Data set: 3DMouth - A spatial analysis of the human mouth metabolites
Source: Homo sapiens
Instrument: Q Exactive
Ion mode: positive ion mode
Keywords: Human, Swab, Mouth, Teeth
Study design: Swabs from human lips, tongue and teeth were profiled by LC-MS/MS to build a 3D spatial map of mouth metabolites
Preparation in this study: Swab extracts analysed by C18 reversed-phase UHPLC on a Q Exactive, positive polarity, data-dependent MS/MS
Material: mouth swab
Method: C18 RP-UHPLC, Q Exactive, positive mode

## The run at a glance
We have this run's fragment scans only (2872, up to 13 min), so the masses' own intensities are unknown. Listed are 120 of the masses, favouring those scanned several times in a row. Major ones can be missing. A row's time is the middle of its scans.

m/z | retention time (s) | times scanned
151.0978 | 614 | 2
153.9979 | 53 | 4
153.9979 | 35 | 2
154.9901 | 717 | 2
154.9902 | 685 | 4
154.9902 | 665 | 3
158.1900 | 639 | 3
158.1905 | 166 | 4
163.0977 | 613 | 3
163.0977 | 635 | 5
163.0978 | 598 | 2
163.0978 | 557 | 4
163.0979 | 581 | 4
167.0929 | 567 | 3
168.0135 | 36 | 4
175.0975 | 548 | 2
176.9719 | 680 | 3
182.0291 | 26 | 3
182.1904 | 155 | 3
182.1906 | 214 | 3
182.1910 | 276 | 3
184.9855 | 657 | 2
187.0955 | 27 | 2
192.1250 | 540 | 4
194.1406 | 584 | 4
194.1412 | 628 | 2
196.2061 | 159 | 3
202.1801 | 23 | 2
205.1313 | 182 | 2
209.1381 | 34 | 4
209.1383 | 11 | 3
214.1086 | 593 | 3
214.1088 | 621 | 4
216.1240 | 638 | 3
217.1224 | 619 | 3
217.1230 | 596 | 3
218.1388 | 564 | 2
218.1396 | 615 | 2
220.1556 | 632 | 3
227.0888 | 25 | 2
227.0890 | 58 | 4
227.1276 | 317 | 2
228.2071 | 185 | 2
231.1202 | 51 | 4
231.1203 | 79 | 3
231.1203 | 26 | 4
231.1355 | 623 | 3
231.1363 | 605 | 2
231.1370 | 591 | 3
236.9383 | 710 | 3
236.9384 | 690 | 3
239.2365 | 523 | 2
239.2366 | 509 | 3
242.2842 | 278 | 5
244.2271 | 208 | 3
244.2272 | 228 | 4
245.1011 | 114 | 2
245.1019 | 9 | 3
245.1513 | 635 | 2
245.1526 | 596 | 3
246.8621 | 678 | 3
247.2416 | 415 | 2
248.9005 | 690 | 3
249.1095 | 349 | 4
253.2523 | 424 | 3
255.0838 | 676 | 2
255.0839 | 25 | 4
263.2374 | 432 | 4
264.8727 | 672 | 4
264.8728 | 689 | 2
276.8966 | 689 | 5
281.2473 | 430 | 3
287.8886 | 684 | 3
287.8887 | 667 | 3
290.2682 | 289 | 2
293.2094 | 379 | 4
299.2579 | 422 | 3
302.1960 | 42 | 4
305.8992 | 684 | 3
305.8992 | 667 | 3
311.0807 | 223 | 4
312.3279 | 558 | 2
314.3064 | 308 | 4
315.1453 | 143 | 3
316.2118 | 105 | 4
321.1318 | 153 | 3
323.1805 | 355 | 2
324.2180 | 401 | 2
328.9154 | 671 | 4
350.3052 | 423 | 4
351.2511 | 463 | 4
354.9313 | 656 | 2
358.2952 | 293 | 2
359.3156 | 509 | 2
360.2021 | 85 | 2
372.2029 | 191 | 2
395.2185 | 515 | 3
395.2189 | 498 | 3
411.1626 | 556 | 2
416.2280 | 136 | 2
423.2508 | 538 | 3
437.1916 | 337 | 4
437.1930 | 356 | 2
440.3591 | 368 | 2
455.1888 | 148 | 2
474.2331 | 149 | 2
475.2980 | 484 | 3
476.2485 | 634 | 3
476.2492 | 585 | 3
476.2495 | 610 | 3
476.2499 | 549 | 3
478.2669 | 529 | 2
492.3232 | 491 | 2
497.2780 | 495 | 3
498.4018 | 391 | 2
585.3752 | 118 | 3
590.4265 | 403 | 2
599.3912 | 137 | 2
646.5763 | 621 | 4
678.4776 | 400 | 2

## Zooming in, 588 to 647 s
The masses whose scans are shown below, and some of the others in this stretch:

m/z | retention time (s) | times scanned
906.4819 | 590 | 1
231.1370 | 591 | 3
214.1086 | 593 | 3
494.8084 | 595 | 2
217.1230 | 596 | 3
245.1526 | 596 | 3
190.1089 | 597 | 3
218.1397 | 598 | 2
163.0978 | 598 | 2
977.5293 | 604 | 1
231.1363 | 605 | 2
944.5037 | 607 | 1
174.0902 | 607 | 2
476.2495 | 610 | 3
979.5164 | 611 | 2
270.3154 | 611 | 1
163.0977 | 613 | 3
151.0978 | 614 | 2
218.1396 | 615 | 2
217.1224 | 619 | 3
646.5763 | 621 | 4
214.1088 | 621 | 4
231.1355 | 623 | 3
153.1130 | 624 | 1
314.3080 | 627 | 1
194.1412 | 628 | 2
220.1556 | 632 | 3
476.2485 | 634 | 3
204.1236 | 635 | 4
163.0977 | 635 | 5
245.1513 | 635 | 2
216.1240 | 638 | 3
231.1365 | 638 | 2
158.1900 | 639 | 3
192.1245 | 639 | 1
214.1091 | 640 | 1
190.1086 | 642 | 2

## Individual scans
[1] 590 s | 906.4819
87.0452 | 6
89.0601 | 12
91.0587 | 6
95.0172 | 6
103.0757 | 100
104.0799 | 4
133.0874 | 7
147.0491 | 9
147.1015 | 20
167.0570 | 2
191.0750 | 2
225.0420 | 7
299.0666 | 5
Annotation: Small ions: 89.0601 C4H9O2+, 87.0452 C4H7O2+.

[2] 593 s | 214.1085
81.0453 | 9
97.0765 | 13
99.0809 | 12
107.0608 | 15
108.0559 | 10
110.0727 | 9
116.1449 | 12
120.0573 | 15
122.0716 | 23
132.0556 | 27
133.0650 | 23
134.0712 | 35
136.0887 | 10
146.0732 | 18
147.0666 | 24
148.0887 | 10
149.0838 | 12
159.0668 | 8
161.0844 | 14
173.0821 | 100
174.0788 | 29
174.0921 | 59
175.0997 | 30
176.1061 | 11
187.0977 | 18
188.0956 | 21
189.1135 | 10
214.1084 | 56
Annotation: Composition C11H12N5+; not identified further.
Assigned peaks: 81.0453: C4H5N2+; 97.0765: C5H9N2+; 107.0608: C6H7N2+; 108.0559: C5H6N3+; 110.0727: C5H8N3+; 120.0573: C6H6N3+ (loss of C5H6N2); 122.0716: C6H8N3+ (loss of C5H4N2); 132.0556: C7H6N3+ (loss of C4H6N2); 134.0712: C7H8N3+ (loss of C4H4N2); 136.0887: C7H10N3+ (loss of C4H2N2); 146.0732: C8H8N3+ (loss of C3H4N2); 147.0666: C7H7N4+ (loss of C4H5N); 148.0887: C8H10N3+ (loss of C3H2N2); 149.0838: C7H9N4+ (loss of C4H3N); 159.0668: C8H7N4+ (loss of C3H5N); 173.0821: C9H9N4+ (loss of C2H3N); 174.0788: C8H8N5+ (loss of C3H4); 175.0997: C9H11N4+ (loss of C2HN); 187.0977: C10H11N4+ (loss of HCN); 214.1084: C11H12N5+ (precursor)

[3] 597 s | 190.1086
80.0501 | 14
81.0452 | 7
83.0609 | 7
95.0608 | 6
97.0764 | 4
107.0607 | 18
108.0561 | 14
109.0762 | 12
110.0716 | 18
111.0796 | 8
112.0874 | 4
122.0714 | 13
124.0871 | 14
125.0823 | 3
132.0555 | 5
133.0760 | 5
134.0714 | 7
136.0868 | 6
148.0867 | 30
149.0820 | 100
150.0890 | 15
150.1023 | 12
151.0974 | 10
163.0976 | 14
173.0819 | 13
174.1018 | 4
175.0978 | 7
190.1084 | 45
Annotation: Composition C9H12N5+; not identified further.
Assigned peaks: 80.0501: C5H6N+; 81.0452: C4H5N2+; 83.0609: C4H7N2+; 95.0608: C5H7N2+ (loss of C4H5N3); 97.0764: C5H9N2+ (loss of C4H3N3); 107.0607: C6H7N2+ (loss of C3H5N3); 108.0561: C5H6N3+ (loss of C4H6N2); 109.0762: C6H9N2+ (loss of C3H3N3); 110.0716: C5H8N3+ (loss of C4H4N2); 122.0714: C6H8N3+ (loss of C3H4N2); 124.0871: C6H10N3+ (loss of C3H2N2); 132.0555: C7H6N3+ (loss of C2H6N2); 133.0760: C8H9N2+ (loss of CH3N3); 134.0714: C7H8N3+ (loss of C2H4N2); 136.0868: C7H10N3+ (loss of C2H2N2); 148.0867: C8H10N3+ (loss of CH2N2); 149.0820: C7H9N4+ (loss of C2H3N); 150.1023: C8H12N3+ (loss of CN2); 151.0974: C7H11N4+ (loss of C2HN); 163.0976: C8H11N4+ (loss of HCN); 173.0819: C9H9N4+ (loss of NH3); 190.1084: C9H12N5+ (precursor)

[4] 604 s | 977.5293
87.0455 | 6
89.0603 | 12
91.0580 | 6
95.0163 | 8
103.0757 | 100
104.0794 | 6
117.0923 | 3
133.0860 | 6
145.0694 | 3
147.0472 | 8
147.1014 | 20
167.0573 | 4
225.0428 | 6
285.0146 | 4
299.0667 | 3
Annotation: Small ions: 89.0603 C4H9O2+, 87.0455 C4H7O2+.

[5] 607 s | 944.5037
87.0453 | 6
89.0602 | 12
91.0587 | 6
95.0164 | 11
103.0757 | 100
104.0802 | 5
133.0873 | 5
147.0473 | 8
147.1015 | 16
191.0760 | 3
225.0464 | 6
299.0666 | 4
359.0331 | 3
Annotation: Small ions: 89.0602 C4H9O2+, 87.0453 C4H7O2+.

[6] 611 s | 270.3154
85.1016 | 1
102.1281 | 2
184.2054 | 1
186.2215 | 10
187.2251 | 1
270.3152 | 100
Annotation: Composition C18H40N+; not identified further. Likely class: Organonitrogen compounds.
Assigned peaks: 85.1016: C6H13+; 102.1281: C6H16N+; 184.2054: C12H26N+ (loss of C6H14); 186.2215: C12H28N+ (loss of C6H12); 270.3152: C18H40N+ (precursor)

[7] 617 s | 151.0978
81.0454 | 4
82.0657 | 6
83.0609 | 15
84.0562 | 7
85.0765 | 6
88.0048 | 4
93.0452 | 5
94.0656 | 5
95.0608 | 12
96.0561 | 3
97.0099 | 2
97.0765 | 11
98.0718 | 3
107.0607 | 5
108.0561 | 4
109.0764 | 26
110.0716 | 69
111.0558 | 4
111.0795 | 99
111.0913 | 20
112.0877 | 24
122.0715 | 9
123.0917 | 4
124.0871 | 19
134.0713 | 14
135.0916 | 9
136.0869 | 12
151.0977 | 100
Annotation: Composition C7H11N4+; not identified further.
Assigned peaks: 81.0454: C4H5N2+ (loss of C3H6N2); 82.0657: C5H8N+ (loss of C2H3N3); 83.0609: C4H7N2+ (loss of C3H4N2); 84.0562: C3H6N3+ (loss of C4H5N); 85.0765: C4H9N2+ (loss of C3H2N2); 93.0452: C5H5N2+ (loss of C2H6N2); 94.0656: C6H8N+ (loss of CH3N3); 95.0608: C5H7N2+ (loss of C2H4N2); 97.0765: C5H9N2+ (loss of C2H2N2); 107.0607: C6H7N2+ (loss of CH4N2); 109.0764: C6H9N2+ (loss of CH2N2); 110.0716: C5H8N3+ (loss of C2H3N); 111.0913: C6H11N2+ (loss of CN2); 112.0877: C5H10N3+ (loss of C2HN); 122.0715: C6H8N3+ (loss of CH3N); 124.0871: C6H10N3+ (loss of HCN); 134.0713: C7H8N3+ (loss of NH3); 151.0977: C7H11N4+ (precursor)

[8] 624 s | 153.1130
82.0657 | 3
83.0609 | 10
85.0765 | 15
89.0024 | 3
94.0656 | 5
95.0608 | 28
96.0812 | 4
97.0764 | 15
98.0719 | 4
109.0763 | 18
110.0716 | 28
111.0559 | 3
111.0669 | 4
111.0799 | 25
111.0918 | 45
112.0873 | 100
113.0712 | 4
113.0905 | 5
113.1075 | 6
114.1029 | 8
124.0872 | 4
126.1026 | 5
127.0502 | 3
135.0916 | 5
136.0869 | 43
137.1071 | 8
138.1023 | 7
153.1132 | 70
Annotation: Composition C7H13N4+; not identified further.
Assigned peaks: 83.0609: C4H7N2+ (loss of C3H6N2); 85.0765: C4H9N2+ (loss of C3H4N2); 94.0656: C6H8N+ (loss of CH5N3); 95.0608: C5H7N2+ (loss of C2H6N2); 96.0812: C6H10N+ (loss of CH3N3); 97.0764: C5H9N2+ (loss of C2H4N2); 109.0763: C6H9N2+ (loss of CH4N2); 110.0716: C5H8N3+ (loss of C2H5N); 111.0918: C6H11N2+ (loss of CH2N2); 112.0873: C5H10N3+ (loss of C2H3N); 113.1075: C6H13N2+ (loss of CN2); 114.1029: C5H12N3+ (loss of C2HN); 126.1026: C6H12N3+ (loss of HCN); 136.0869: C7H10N3+ (loss of NH3); 153.1132: C7H13N4+ (precursor)

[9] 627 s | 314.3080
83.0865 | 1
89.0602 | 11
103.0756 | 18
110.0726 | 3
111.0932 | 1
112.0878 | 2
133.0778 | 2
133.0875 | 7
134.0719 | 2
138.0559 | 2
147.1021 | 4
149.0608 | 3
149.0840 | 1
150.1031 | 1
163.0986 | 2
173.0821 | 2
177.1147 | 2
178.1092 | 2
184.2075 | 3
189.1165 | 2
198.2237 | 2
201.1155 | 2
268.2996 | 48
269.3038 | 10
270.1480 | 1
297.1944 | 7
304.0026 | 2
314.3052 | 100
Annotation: Ion C19H40NO2+, likely [M+H]+ of C19H39NO2; structure open. Likely class: Carboxylic acids and derivatives.
Candidates for C19H39NO2 [M+H]+, with the chance of each: CCCCCCCCCCCCCNC(C(=O)O)C(C)CC (0.13); CCCCCCCCCCCCNC(CCCCC)C(=O)O (in silico) (0.04); CCCCCCCCCCCC(NCCCCCC)C(=O)O (in silico) (0.04); 2-(heptadecylamino)acetic acid, CCCCCCCCCCCCCCCCCNCC(=O)O (0.03); something else (0.76)
Assigned peaks: 103.0756: C5H11O2+; 184.2075: C12H26N+; 198.2237: C13H28N+; 268.2996: C18H38N+ (loss of CH2O2); 314.3052: C19H40NO2+ (precursor)

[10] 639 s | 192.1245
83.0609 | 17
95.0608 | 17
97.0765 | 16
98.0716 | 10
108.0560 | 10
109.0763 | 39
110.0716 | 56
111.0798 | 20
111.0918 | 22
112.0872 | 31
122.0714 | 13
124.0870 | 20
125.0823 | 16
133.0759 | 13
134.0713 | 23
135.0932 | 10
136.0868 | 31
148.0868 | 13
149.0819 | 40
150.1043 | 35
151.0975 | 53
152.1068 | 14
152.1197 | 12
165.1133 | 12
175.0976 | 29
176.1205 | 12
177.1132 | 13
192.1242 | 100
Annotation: Composition C9H14N5+; not identified further.
Assigned peaks: 83.0609: C4H7N2+; 95.0608: C5H7N2+ (loss of C4H7N3); 97.0765: C5H9N2+ (loss of C4H5N3); 98.0716: C4H8N3+ (loss of C5H6N2); 108.0560: C5H6N3+ (loss of C4H8N2); 109.0763: C6H9N2+ (loss of C3H5N3); 110.0716: C5H8N3+ (loss of C4H6N2); 111.0918: C6H11N2+ (loss of C3H3N3); 112.0872: C5H10N3+ (loss of C4H4N2); 122.0714: C6H8N3+ (loss of C3H6N2); 124.0870: C6H10N3+ (loss of C3H4N2); 125.0823: C5H9N4+ (loss of C4H5N); 133.0759: C8H9N2+ (loss of CH5N3); 134.0713: C7H8N3+ (loss of C2H6N2); 135.0932: C8H11N2+ (loss of CH3N3); 136.0868: C7H10N3+ (loss of C2H4N2); 148.0868: C8H10N3+ (loss of CH4N2); 149.0819: C7H9N4+ (loss of C2H5N); 150.1043: C8H12N3+ (loss of CH2N2); 151.0975: C7H11N4+ (loss of C2H3N); 152.1197: C8H14N3+ (loss of CN2); 165.1133: C8H13N4+ (loss of HCN); 175.0976: C9H11N4+ (loss of NH3); 192.1242: C9H14N5+ (precursor)

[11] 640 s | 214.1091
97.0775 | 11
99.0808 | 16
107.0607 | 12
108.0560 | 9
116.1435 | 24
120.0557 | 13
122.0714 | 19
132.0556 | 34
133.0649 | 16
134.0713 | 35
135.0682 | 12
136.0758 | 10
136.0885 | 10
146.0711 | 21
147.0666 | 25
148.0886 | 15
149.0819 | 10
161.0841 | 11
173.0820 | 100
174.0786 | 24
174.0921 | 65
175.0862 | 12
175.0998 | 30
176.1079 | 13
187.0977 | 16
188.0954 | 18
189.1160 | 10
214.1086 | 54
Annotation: Composition C11H12N5+; not identified further.
Assigned peaks: 97.0775: C5H9N2+; 107.0607: C6H7N2+; 108.0560: C5H6N3+; 120.0557: C6H6N3+ (loss of C5H6N2); 122.0714: C6H8N3+ (loss of C5H4N2); 132.0556: C7H6N3+ (loss of C4H6N2); 134.0713: C7H8N3+ (loss of C4H4N2); 135.0682: C6H7N4+ (loss of C5H5N); 136.0885: C7H10N3+ (loss of C4H2N2); 146.0711: C8H8N3+ (loss of C3H4N2); 147.0666: C7H7N4+ (loss of C4H5N); 148.0886: C8H10N3+ (loss of C3H2N2); 149.0819: C7H9N4+ (loss of C4H3N); 161.0841: C8H9N4+ (loss of C3H3N); 173.0820: C9H9N4+ (loss of C2H3N); 174.0786: C8H8N5+ (loss of C3H4); 175.0998: C9H11N4+ (loss of C2HN); 187.0977: C10H11N4+ (loss of HCN); 188.0954: C9H10N5+ (loss of C2H2); 214.1086: C11H12N5+ (precursor)

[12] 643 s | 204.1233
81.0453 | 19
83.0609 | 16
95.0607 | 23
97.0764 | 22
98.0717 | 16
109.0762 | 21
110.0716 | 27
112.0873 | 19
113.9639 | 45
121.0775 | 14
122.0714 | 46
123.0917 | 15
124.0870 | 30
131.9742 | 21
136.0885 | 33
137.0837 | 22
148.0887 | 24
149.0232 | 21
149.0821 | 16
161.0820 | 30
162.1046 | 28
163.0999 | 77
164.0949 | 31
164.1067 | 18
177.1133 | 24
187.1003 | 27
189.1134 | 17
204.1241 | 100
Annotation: Composition C10H14N5+; not identified further.
Assigned peaks: 81.0453: C4H5N2+; 83.0609: C4H7N2+; 95.0607: C5H7N2+; 97.0764: C5H9N2+; 98.0717: C4H8N3+; 109.0762: C6H9N2+ (loss of C4H5N3); 110.0716: C5H8N3+ (loss of C5H6N2); 112.0873: C5H10N3+ (loss of C5H4N2); 121.0775: C7H9N2+ (loss of C3H5N3); 122.0714: C6H8N3+ (loss of C4H6N2); 123.0917: C7H11N2+ (loss of C3H3N3); 124.0870: C6H10N3+ (loss of C4H4N2); 136.0885: C7H10N3+ (loss of C3H4N2); 137.0837: C6H9N4+ (loss of C4H5N); 148.0887: C8H10N3+ (loss of C2H4N2); 149.0821: C7H9N4+ (loss of C3H5N); 161.0820: C8H9N4+ (loss of C2H5N); 162.1046: C9H12N3+ (loss of CH2N2); 163.0999: C8H11N4+ (loss of C2H3N); 164.0949: C7H10N5+ (loss of C3H4); 204.1241: C10H14N5+ (precursor)

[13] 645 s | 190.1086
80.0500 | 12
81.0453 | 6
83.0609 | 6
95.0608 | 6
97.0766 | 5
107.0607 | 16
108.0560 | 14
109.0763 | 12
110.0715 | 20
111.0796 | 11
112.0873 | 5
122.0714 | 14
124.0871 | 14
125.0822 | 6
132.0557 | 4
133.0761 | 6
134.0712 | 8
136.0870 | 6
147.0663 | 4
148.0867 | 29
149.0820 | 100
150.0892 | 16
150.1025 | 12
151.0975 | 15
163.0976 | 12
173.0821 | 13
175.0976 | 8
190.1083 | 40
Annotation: Composition C9H12N5+; not identified further.
Assigned peaks: 80.0500: C5H6N+; 81.0453: C4H5N2+; 83.0609: C4H7N2+; 95.0608: C5H7N2+ (loss of C4H5N3); 97.0766: C5H9N2+ (loss of C4H3N3); 107.0607: C6H7N2+ (loss of C3H5N3); 108.0560: C5H6N3+ (loss of C4H6N2); 109.0763: C6H9N2+ (loss of C3H3N3); 110.0715: C5H8N3+ (loss of C4H4N2); 112.0873: C5H10N3+ (loss of C4H2N2); 122.0714: C6H8N3+ (loss of C3H4N2); 124.0871: C6H10N3+ (loss of C3H2N2); 125.0822: C5H9N4+ (loss of C4H3N); 132.0557: C7H6N3+ (loss of C2H6N2); 133.0761: C8H9N2+ (loss of CH3N3); 134.0712: C7H8N3+ (loss of C2H4N2); 136.0870: C7H10N3+ (loss of C2H2N2); 147.0663: C7H7N4+ (loss of C2H5N); 148.0867: C8H10N3+ (loss of CH2N2); 149.0820: C7H9N4+ (loss of C2H3N); 150.1025: C8H12N3+ (loss of CN2); 151.0975: C7H11N4+ (loss of C2HN); 163.0976: C8H11N4+ (loss of HCN); 173.0821: C9H9N4+ (loss of NH3); 190.1083: C9H12N5+ (precursor)

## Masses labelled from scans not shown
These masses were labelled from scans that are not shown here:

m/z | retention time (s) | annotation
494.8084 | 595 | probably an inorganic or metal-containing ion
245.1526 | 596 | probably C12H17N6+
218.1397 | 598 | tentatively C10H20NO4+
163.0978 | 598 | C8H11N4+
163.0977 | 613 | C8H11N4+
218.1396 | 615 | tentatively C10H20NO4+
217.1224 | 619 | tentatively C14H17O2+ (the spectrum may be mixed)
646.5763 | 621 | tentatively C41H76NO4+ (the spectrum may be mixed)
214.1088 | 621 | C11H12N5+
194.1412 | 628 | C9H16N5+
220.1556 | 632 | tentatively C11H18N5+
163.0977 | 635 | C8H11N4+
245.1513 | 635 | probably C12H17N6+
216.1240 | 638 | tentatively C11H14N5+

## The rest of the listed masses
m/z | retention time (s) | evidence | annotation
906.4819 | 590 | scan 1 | unknown
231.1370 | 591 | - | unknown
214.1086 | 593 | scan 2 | C11H12N5+
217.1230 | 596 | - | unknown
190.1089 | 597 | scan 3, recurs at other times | C9H12N5+ (perhaps background, or a peak's tail)
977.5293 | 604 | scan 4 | unknown
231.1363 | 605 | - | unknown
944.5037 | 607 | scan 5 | unknown
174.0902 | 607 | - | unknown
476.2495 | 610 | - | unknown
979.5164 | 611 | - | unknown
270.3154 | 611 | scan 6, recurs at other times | C18H40N+ (perhaps background, or a peak's tail)
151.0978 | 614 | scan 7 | C7H11N4+
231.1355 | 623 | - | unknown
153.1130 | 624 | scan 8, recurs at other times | C7H13N4+ (perhaps background, or a peak's tail)
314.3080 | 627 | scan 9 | probably C19H39NO2 [M+H]+
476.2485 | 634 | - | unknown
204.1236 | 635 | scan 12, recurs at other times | C10H14N5+ (perhaps background, or a peak's tail)
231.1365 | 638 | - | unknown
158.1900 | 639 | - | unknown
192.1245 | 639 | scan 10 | C9H14N5+
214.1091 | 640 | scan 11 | C11H12N5+
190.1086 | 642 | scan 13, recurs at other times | C9H12N5+ (perhaps background, or a peak's tail)